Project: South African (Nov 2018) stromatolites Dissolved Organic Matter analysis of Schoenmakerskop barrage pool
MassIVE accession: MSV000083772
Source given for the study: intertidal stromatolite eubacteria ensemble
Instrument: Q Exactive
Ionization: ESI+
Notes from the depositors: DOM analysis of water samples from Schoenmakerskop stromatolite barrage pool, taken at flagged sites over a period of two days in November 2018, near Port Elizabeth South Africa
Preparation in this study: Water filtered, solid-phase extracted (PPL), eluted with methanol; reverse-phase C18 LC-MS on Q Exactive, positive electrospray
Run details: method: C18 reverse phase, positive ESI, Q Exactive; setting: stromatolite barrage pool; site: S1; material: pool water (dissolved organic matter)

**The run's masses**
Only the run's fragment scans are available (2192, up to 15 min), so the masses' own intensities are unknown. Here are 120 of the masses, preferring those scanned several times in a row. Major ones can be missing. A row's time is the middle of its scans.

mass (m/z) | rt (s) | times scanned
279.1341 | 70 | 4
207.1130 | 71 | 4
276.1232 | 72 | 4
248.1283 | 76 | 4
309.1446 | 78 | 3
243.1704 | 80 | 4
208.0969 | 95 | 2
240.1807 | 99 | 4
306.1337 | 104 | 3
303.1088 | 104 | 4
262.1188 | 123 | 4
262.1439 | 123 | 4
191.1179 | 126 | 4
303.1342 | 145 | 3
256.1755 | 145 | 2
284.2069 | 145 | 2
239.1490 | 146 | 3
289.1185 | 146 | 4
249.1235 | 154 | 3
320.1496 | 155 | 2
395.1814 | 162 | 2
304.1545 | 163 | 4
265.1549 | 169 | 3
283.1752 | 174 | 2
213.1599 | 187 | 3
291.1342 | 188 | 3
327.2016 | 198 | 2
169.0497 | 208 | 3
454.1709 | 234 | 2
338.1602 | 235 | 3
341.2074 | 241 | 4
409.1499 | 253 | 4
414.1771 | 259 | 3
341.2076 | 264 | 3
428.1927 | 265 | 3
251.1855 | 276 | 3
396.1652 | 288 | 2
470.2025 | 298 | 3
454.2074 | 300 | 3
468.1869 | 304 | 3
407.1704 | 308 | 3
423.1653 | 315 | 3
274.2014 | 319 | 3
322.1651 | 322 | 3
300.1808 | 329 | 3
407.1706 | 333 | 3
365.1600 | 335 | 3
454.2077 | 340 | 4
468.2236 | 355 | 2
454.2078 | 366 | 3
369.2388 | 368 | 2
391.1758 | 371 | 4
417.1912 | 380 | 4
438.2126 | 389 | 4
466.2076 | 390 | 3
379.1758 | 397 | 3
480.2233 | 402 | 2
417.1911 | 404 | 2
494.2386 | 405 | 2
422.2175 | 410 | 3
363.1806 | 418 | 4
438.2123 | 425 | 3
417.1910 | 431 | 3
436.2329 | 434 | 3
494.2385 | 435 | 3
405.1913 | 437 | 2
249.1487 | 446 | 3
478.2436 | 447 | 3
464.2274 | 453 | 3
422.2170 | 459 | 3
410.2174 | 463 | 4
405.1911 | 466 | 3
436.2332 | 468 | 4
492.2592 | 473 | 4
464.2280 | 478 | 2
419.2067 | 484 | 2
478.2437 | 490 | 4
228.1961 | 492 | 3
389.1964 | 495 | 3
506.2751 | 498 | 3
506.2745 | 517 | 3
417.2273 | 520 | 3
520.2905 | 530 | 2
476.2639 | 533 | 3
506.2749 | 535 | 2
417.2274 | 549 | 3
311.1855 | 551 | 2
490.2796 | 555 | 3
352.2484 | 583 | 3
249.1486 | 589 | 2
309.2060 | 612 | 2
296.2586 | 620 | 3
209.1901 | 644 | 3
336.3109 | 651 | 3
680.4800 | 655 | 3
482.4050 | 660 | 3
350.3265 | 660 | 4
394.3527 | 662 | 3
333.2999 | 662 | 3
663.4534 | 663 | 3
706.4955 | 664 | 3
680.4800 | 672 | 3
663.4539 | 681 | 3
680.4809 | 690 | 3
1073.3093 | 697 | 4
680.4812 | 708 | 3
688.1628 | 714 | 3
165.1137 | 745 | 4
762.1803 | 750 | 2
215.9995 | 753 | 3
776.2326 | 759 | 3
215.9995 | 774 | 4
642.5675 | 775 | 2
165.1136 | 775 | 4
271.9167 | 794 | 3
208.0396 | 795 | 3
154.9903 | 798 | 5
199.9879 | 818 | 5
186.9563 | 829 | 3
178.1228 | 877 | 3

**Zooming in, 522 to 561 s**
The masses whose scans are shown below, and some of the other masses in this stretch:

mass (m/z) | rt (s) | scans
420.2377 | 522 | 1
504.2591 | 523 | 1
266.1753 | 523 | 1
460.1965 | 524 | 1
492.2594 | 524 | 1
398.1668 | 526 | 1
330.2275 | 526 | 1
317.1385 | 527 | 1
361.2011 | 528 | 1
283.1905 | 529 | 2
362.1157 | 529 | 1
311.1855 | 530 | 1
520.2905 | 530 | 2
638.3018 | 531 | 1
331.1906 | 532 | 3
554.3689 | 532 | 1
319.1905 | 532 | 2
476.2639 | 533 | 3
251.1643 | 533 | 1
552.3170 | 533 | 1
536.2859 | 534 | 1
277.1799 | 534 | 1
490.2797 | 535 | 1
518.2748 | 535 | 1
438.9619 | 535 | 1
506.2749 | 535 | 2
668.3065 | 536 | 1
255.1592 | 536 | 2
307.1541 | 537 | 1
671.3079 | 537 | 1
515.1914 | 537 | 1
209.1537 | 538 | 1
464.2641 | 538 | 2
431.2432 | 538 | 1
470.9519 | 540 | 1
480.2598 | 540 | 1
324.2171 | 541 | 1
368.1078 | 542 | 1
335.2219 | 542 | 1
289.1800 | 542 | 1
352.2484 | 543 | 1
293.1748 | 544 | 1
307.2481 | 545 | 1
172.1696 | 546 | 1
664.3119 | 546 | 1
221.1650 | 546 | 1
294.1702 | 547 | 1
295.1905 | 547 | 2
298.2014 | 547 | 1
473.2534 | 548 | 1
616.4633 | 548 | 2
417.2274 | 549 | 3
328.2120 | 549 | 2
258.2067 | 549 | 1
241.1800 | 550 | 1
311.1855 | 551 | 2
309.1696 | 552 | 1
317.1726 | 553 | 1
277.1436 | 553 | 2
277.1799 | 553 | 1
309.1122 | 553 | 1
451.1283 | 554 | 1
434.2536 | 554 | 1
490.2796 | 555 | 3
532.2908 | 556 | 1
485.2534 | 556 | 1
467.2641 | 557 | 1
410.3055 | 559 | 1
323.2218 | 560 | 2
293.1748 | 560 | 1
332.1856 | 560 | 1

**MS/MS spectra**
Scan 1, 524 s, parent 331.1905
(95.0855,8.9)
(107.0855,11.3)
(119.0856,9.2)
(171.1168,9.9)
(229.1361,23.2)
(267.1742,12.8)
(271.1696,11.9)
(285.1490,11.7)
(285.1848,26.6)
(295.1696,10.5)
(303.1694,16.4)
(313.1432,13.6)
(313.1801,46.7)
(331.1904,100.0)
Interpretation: Assigned product ions: 313.1801 C20H25O3+, 285.1848 C19H25O2+, 285.1490 C18H21O3+, 271.1696 C18H23O2+, 267.1742 C19H23O+, 107.0855 C8H11+. Ion formula C20H27O4+; adduct and structure open.

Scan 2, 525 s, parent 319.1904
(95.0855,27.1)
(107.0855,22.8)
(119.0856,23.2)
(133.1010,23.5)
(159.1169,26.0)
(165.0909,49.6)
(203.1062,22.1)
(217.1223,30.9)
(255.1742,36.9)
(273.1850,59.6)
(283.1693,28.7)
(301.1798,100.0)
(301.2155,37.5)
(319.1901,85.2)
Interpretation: Assigned product ions: 301.1798 C19H25O3+, 273.1850 C18H25O2+, 255.1742 C18H23O+, 165.0909 C10H13O2+. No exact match. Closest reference: 3,8,12,16-tetramethyl-7,18-dioxatricyclo[13.3.0.06,8]octadeca-2,11,15-trien-17-one, CC1=CCCC2(C)OC2CCC(C)=CC2OC(=O)C(C)=C2CC1 ([M+H]+ 317.2111), shifted by +1.9793 (+O -CH2). Formula C19H26O4, [M+H]+. The link is tentative.

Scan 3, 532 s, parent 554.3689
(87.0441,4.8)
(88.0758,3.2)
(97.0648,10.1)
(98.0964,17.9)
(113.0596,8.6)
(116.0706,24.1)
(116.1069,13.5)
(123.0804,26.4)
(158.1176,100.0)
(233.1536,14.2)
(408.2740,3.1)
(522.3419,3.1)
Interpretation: Peaks explained: 158.1176 C8H16NO2+, 123.0804 C8H11O+. Ion C30H52NO8+, likely [M+H]+ of C30H51NO8; structure open. Class: Organooxygen compounds.
Chance of each structure: CCC1OC(=O)C(C)=CC(C)C(OC2OC(C)CC(N(C)C)C2O)C(C)(OC)CC(C)C(=O)C(C)=CC1(C)O as [M+H]+ 25% | CCC1OC(=O)C(C)C(O)C(C)C(OC2OC(C)CC(N(C)C)C2O)C(C)(OC)CC(C)C(=O)C(C)=CC1(C)O as [M+H-H2O]+ 6% | CCC1OC(=O)C(C)C(O)C(C)C(OC2OC(C)CC(N(C)C)C2O)C(C)(OC)CC(C)=C2OC1(C)C=C2C as [M+H]+ 6% | CCC1OC(=O)C(C)C(=O)C(C)C(OC2OC(C)CC(N(C)C)C2O)C(C)(OC)CC(C)C(=O)C(C)=CC1C as [M+H]+ (in silico) 3% | something else 60%

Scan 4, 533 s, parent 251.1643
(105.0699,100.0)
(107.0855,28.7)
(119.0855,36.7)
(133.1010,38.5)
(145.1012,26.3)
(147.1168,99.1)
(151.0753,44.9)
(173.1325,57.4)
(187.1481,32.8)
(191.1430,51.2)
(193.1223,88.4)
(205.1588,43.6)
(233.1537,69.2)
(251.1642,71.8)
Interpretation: Assigned ions: 233.1537 C15H21O2+, 193.1223 C12H17O2+, 191.1430 C13H19O+, 173.1325 C13H17+, 147.1168 C11H15+, 105.0699 C8H9+. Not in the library, but it fragments like parthenolide (C=C1C(=O)OC2C1CCC(C)=CCCC1(C)OC21) offset by +2.0157 = +H2. Ion C15H23O3+, neutral C15H22O3. Likely change: two more hydrogens (a reduced form). The scaffold is a hypothesis.

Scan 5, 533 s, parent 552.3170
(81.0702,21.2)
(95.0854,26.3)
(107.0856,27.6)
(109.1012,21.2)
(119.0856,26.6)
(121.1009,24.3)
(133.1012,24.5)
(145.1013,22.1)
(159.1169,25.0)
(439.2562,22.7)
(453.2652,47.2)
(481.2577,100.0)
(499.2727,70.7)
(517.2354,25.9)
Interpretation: Fragment formulas: 481.2577 C29H37O6+, 119.0856 C9H11+, 107.0856 C8H11+, 95.0854 C7H11+. Ion formula C29H46NO9+; adduct and structure open.

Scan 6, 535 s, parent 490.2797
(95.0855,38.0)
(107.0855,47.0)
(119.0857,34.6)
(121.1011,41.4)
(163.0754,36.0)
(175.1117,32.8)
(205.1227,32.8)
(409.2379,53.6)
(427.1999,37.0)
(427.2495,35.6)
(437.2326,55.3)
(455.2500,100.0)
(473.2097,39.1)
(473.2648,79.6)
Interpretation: Tentative composition C27H40NO7+. Another ion of the same compound would help confirm this.

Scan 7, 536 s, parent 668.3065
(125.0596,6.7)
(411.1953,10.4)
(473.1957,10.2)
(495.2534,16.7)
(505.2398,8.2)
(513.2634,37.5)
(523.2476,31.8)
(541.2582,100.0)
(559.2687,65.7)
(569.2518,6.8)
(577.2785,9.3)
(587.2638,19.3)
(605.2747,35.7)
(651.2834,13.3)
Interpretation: Assigned ions: 559.2687 C34H39O7+, 541.2582 C34H37O6+, 513.2634 C33H37O5+. Tentative composition C36H46NO11+.

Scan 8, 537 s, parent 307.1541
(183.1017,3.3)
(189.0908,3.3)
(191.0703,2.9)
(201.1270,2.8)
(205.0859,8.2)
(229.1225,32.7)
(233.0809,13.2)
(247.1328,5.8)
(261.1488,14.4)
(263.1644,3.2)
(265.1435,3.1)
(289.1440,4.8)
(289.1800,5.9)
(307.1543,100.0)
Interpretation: Fragment formulas: 261.1488 C16H21O3+, 229.1225 C15H17O2+. Ion C17H23O5+, likely [M+H]+ of C17H22O5; structure open.

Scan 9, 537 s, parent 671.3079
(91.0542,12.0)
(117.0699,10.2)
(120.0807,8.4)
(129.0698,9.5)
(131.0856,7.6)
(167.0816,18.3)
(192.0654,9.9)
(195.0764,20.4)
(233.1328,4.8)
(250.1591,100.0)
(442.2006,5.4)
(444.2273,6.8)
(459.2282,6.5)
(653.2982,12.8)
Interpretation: Assigned product ions: 250.1591 C18H20N+, 195.0764 C9H11N2O3+. Ion C37H43N4O8+, likely [M+H]+ of C37H42N4O8; structure open.

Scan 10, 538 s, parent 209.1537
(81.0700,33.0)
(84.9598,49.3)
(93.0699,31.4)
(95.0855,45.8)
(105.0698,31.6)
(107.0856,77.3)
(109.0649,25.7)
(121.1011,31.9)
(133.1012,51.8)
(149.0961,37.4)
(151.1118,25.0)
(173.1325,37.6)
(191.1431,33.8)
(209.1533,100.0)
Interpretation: Assigned product ions: 133.1012 C10H13+, 107.0856 C8H11+, 95.0855 C7H11+. Ion formula C13H21O2+; adduct and structure open.

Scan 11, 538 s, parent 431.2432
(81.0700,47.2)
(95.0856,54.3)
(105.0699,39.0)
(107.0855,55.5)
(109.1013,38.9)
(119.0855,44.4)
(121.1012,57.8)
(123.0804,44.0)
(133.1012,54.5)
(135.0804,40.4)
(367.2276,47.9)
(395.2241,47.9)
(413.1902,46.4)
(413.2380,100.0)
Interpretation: Peaks explained: 121.1012 C9H13+, 107.0855 C8H11+. Ion C25H35O6+, likely [M+H]+ of C25H34O6; structure open.

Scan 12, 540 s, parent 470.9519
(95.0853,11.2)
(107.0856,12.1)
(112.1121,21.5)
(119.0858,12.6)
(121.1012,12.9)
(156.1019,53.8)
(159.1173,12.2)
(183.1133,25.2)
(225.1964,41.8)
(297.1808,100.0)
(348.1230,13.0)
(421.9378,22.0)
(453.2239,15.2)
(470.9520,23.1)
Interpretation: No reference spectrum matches. Formula: undetermined. Fragments with one fitting formula: 159.1173 C12H15+, 156.1019 C8H14NO2+, 121.1012 C9H13+, 119.0858 C9H11+, 112.1121 C7H14N+.

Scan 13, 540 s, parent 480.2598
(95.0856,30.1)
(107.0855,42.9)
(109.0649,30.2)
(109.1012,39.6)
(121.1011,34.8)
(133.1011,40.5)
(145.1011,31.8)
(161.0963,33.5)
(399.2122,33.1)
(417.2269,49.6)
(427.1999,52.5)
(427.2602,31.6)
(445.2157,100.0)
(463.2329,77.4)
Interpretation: Assigned product ions: 463.2329 C25H35O8+, 417.2269 C24H33O6+, 107.0855 C8H11+. Ion C25H38NO8+, likely [M+NH4]+ of C25H34O8; structure open.

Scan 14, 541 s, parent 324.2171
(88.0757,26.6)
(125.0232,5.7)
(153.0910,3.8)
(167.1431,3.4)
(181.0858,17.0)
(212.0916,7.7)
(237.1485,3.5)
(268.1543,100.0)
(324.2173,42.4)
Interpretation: Fragments: 268.1543 C14H22NO4+, 212.0916 C10H14NO4+, 181.0858 C10H13O3+, 88.0757 C4H10NO+. Ion formula C18H30NO4+; adduct and structure open.

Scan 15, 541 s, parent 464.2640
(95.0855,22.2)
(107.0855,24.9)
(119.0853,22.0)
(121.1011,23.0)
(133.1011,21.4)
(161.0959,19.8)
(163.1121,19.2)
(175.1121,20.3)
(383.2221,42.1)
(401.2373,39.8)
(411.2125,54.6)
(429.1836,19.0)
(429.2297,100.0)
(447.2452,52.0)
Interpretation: Fragments: 383.2221 C24H31O4+, 121.1011 C9H13+, 107.0855 C8H11+, 95.0855 C7H11+. Ion C25H38NO7+, likely [M+NH4]+ of C25H34O7; structure open.

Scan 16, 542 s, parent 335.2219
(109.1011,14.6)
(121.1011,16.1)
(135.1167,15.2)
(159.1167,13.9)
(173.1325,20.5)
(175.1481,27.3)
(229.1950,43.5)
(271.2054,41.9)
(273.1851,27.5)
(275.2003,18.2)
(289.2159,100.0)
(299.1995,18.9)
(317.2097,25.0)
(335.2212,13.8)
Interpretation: Assigned ions: 289.2159 C19H29O2+, 271.2054 C19H27O+, 229.1950 C17H25+. Ion formula C20H31O4+; adduct and structure open.

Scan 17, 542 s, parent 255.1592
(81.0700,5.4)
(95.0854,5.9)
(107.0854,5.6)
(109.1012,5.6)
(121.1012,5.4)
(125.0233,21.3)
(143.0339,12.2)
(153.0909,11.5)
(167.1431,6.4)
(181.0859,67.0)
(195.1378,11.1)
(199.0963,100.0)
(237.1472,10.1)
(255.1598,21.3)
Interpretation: Fragments: 199.0963 C10H15O4+, 195.1378 C12H19O2+, 181.0859 C10H13O3+, 153.0909 C9H13O2+, 143.0339 C6H7O4+, 125.0233 C6H5O3+. Ion formula C14H23O4+; adduct and structure open.

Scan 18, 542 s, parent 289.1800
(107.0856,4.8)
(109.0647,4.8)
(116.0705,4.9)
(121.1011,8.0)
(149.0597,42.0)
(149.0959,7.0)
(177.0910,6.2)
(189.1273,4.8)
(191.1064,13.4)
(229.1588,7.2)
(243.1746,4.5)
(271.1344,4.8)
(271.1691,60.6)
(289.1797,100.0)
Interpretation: Assigned ions: 271.1691 C18H23O2+, 191.1064 C12H15O2+, 149.0597 C9H9O2+, 121.1011 C9H13+. Ion formula C18H25O3+; adduct and structure open.

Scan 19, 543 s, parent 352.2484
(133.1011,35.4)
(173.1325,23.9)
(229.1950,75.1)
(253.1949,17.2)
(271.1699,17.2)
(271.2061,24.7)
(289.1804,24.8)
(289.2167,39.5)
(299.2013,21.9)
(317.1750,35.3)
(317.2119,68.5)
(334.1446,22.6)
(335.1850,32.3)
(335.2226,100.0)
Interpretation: Peaks explained: 335.2226 C20H31O4+, 317.2119 C20H29O3+, 289.2167 C19H29O2+, 289.1804 C18H25O3+, 229.1950 C17H25+, 133.1011 C10H13+. Ion C20H34NO4+, likely [M+NH4]+ of C20H30O4; structure open.

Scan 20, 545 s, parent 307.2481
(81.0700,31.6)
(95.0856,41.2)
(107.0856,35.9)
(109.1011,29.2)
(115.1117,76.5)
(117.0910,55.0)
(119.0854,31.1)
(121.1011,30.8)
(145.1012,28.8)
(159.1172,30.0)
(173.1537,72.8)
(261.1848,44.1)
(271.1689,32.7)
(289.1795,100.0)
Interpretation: Fragment formulas: 173.1537 C10H21O2+, 117.0910 C6H13O2+, 115.1117 C7H15O+. Ion C16H35O5+, likely [M+H]+ of C16H34O5; structure open. Class: Organooxygen compounds.
Chance of each structure for C16H34O5 [M+H]+: CCCCOCC(C)OCC(C)OCC(C)OCC(C)O 9% | 2-[2-[2-(2-butoxypropoxy)propoxy]propoxy]propan-1-ol, CCCCOC(C)COC(C)COC(C)COC(C)CO 3% | something else 88%

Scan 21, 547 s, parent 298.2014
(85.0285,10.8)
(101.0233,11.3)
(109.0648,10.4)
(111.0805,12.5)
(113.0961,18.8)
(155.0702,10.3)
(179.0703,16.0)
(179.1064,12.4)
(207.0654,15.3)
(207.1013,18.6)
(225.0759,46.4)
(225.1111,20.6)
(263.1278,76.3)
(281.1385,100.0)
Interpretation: Fragments: 179.1064 C11H15O2+, 113.0961 C7H13O+, 111.0805 C7H11O+, 101.0233 C4H5O3+. Ion C16H28NO4+, likely [M+NH4]+ of C16H24O4; structure open. Some main peaks are unassigned, so the spectrum may be mixed.

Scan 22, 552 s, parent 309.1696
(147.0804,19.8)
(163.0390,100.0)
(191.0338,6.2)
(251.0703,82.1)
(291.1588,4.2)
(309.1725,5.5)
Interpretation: Fragment formulas: 291.1588 C17H23O4+, 163.0390 C9H7O3+, 147.0804 C10H11O+. Tentative composition C17H25O5+.

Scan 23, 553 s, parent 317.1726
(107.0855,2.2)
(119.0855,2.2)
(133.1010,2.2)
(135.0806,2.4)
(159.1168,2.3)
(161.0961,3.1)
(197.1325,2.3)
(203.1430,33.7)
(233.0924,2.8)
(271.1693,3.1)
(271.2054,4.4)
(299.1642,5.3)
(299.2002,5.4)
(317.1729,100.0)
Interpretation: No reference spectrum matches. Formula: undetermined. Fragments with one fitting formula: 159.1168 C12H15+, 135.0806 C9H11O+, 133.1010 C10H13+, 119.0855 C9H11+, 107.0855 C8H11+.

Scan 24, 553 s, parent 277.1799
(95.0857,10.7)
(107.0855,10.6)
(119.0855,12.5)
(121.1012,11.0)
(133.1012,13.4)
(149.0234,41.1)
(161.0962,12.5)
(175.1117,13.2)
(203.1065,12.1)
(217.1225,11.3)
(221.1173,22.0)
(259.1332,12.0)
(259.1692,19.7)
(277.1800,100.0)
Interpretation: Peaks explained: 221.1173 C13H17O3+, 149.0234 C8H5O3+. Ion formula C17H25O3+; adduct and structure open.

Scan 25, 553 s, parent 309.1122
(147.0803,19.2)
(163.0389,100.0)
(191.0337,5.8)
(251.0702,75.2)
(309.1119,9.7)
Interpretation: Ion C19H17O4+, likely [M+H]+ of C19H16O4; structure open. Class: Coumarins and derivatives.

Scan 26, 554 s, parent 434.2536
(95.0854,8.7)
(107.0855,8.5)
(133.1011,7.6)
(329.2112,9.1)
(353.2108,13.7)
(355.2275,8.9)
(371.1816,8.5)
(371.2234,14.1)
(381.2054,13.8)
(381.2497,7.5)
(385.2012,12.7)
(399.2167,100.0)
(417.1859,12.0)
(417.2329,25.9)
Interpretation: Fragments: 399.2167 C24H31O5+, 385.2012 C23H29O5+, 381.2054 C24H29O4+, 355.2275 C23H31O3+, 353.2108 C23H29O3+, 329.2112 C21H29O3+. Ion C24H36NO6+, likely [M+NH4]+ of C24H32O6; structure open.
Chance of each structure for C24H32O6 [M+NH4]+: Terreustoxin H, C=C1CC2C3(C)CCC(=O)C(C)(C)C3C(O)C(=O)C2(C)C2C(=O)OC(C)C(=O)C12C 5% | Okilactomycin, C=C1C(=O)C2(C)C(=O)OC34CC(C)C(C(=O)O)=CC3CCCC(C)CC(C)C1OC24 4% | Atranone C, CC1=CCC2=C(C(C)C)CC(=O)OC2(C)CCC(C)=C2OC(=O)C3C2C1OC3(C)O 4% | something else 87%

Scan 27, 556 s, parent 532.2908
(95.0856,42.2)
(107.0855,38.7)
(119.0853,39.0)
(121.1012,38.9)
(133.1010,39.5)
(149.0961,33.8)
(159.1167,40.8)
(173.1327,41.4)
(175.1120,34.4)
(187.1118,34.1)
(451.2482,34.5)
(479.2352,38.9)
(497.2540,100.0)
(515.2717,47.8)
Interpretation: Assigned ions: 497.2540 C29H37O7+, 173.1327 C13H17+, 159.1167 C12H15+, 95.0856 C7H11+. Ion formula C29H42NO8+; adduct and structure open.

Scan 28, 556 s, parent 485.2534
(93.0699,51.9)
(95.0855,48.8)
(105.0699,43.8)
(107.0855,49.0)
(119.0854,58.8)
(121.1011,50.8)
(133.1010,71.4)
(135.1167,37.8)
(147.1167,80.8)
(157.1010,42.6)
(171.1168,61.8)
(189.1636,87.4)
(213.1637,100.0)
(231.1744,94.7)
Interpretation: Fragment formulas: 231.1744 C16H23O+, 213.1637 C16H21+. Ion formula C28H37O7+; adduct and structure open.

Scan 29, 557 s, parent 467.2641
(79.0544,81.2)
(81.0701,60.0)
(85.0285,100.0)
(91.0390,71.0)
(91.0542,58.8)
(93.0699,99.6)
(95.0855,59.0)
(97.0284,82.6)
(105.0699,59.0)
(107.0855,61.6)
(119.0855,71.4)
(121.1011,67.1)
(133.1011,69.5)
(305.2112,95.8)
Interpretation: Peaks explained: 93.0699 C7H9+, 85.0285 C4H5O2+. Likely the lipid MGMG 16:4 (C25H40O9, [M+H-H2O]+).

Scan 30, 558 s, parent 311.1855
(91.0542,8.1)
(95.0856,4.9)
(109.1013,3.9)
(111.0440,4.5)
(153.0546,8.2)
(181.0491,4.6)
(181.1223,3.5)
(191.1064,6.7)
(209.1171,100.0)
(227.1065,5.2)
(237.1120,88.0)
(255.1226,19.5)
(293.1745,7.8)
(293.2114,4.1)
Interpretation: Assigned product ions: 255.1226 C13H19O5+, 237.1120 C13H17O4+, 209.1171 C12H17O3+. Tentative composition C17H27O5+.

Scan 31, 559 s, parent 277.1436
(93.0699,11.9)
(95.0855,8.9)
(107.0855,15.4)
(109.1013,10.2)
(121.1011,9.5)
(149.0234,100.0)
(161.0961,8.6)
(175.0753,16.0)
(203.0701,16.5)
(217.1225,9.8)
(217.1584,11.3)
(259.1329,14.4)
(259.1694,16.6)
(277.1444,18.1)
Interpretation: Assigned product ions: 259.1329 C16H19O3+, 203.0701 C12H11O3+, 175.0753 C11H11O2+, 149.0234 C8H5O3+, 107.0855 C8H11+, 93.0699 C7H9+. Ion formula C16H21O4+; adduct and structure open.

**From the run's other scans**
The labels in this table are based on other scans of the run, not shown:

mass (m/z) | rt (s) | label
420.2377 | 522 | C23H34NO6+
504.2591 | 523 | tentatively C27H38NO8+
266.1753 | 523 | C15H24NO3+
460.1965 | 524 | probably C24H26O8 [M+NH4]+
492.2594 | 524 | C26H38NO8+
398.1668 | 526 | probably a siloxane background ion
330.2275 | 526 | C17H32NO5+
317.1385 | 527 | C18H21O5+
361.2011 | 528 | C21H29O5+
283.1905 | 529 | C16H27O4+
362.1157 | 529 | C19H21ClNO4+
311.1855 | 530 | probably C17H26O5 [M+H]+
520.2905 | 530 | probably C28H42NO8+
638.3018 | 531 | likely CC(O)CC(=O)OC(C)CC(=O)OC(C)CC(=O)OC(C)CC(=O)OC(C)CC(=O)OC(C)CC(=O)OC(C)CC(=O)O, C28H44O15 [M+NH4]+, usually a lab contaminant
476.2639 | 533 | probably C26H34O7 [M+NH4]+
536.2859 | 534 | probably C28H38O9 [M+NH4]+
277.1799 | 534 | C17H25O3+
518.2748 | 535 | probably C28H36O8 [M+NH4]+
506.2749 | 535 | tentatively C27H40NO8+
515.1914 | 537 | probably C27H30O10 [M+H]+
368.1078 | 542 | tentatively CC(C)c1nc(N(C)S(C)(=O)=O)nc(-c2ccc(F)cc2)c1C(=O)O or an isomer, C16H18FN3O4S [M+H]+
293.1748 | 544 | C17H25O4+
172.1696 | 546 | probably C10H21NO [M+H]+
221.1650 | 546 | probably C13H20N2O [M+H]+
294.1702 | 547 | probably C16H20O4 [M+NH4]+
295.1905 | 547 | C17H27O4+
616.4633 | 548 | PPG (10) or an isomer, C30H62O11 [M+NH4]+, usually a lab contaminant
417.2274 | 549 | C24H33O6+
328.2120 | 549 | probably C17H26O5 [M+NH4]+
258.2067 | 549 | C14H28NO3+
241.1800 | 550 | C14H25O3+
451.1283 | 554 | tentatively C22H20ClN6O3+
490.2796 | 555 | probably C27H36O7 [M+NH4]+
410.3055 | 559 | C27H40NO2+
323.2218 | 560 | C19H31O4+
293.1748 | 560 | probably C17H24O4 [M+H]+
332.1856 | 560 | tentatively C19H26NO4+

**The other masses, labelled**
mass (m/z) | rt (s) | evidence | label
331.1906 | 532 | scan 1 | C20H27O4+
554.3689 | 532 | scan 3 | probably C30H51NO8 [M+H]+
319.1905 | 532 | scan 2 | probably C19H26O4 [M+H]+
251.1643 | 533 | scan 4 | C15H23O3+
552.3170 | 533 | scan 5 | C29H46NO9+
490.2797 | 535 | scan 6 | tentatively C27H40NO7+
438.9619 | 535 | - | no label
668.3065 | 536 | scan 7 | tentatively C36H46NO11+
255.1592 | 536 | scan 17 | C14H23O4+
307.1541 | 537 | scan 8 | probably C17H22O5 [M+H]+
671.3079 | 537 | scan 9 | probably C37H42N4O8 [M+H]+
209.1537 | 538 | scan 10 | C13H21O2+
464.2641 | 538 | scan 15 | probably C25H34O7 [M+NH4]+
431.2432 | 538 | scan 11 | probably C25H34O6 [M+H]+
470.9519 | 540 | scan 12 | no label
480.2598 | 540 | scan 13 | probably C25H34O8 [M+NH4]+
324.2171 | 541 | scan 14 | C18H30NO4+
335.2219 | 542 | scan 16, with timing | probably [M+H]+ of the molecule that gives 352.2484 (C20H30O4)
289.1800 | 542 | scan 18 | C18H25O3+
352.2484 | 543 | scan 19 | probably C20H30O4 [M+NH4]+
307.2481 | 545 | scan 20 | probably C16H34O5 [M+H]+
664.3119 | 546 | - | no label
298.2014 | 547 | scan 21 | probably C16H24O4 [M+NH4]+ (the spectrum may be mixed)
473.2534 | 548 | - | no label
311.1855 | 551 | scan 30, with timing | probably [M+H]+ of the molecule that gives 328.2120 (C17H26O5)
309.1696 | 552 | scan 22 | tentatively C17H25O5+
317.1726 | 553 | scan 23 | no label
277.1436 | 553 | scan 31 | C16H21O4+
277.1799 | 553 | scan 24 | C17H25O3+
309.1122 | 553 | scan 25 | probably C19H16O4 [M+H]+
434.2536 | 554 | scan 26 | probably C24H32O6 [M+NH4]+
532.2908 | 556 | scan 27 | C29H42NO8+
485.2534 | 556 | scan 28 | C28H37O7+
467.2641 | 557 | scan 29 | likely MGMG 16:4, C25H40O9 [M+H-H2O]+

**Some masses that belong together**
- At 543 s, 2 masses probably come from one molecule, C20H30O4: 352.2484 [M+NH4]+ and 335.2219 [M+H]+.
- At 549 s, 2 masses probably come from one molecule, C17H26O5: 328.2120 [M+NH4]+ and 311.1855 [M+H]+.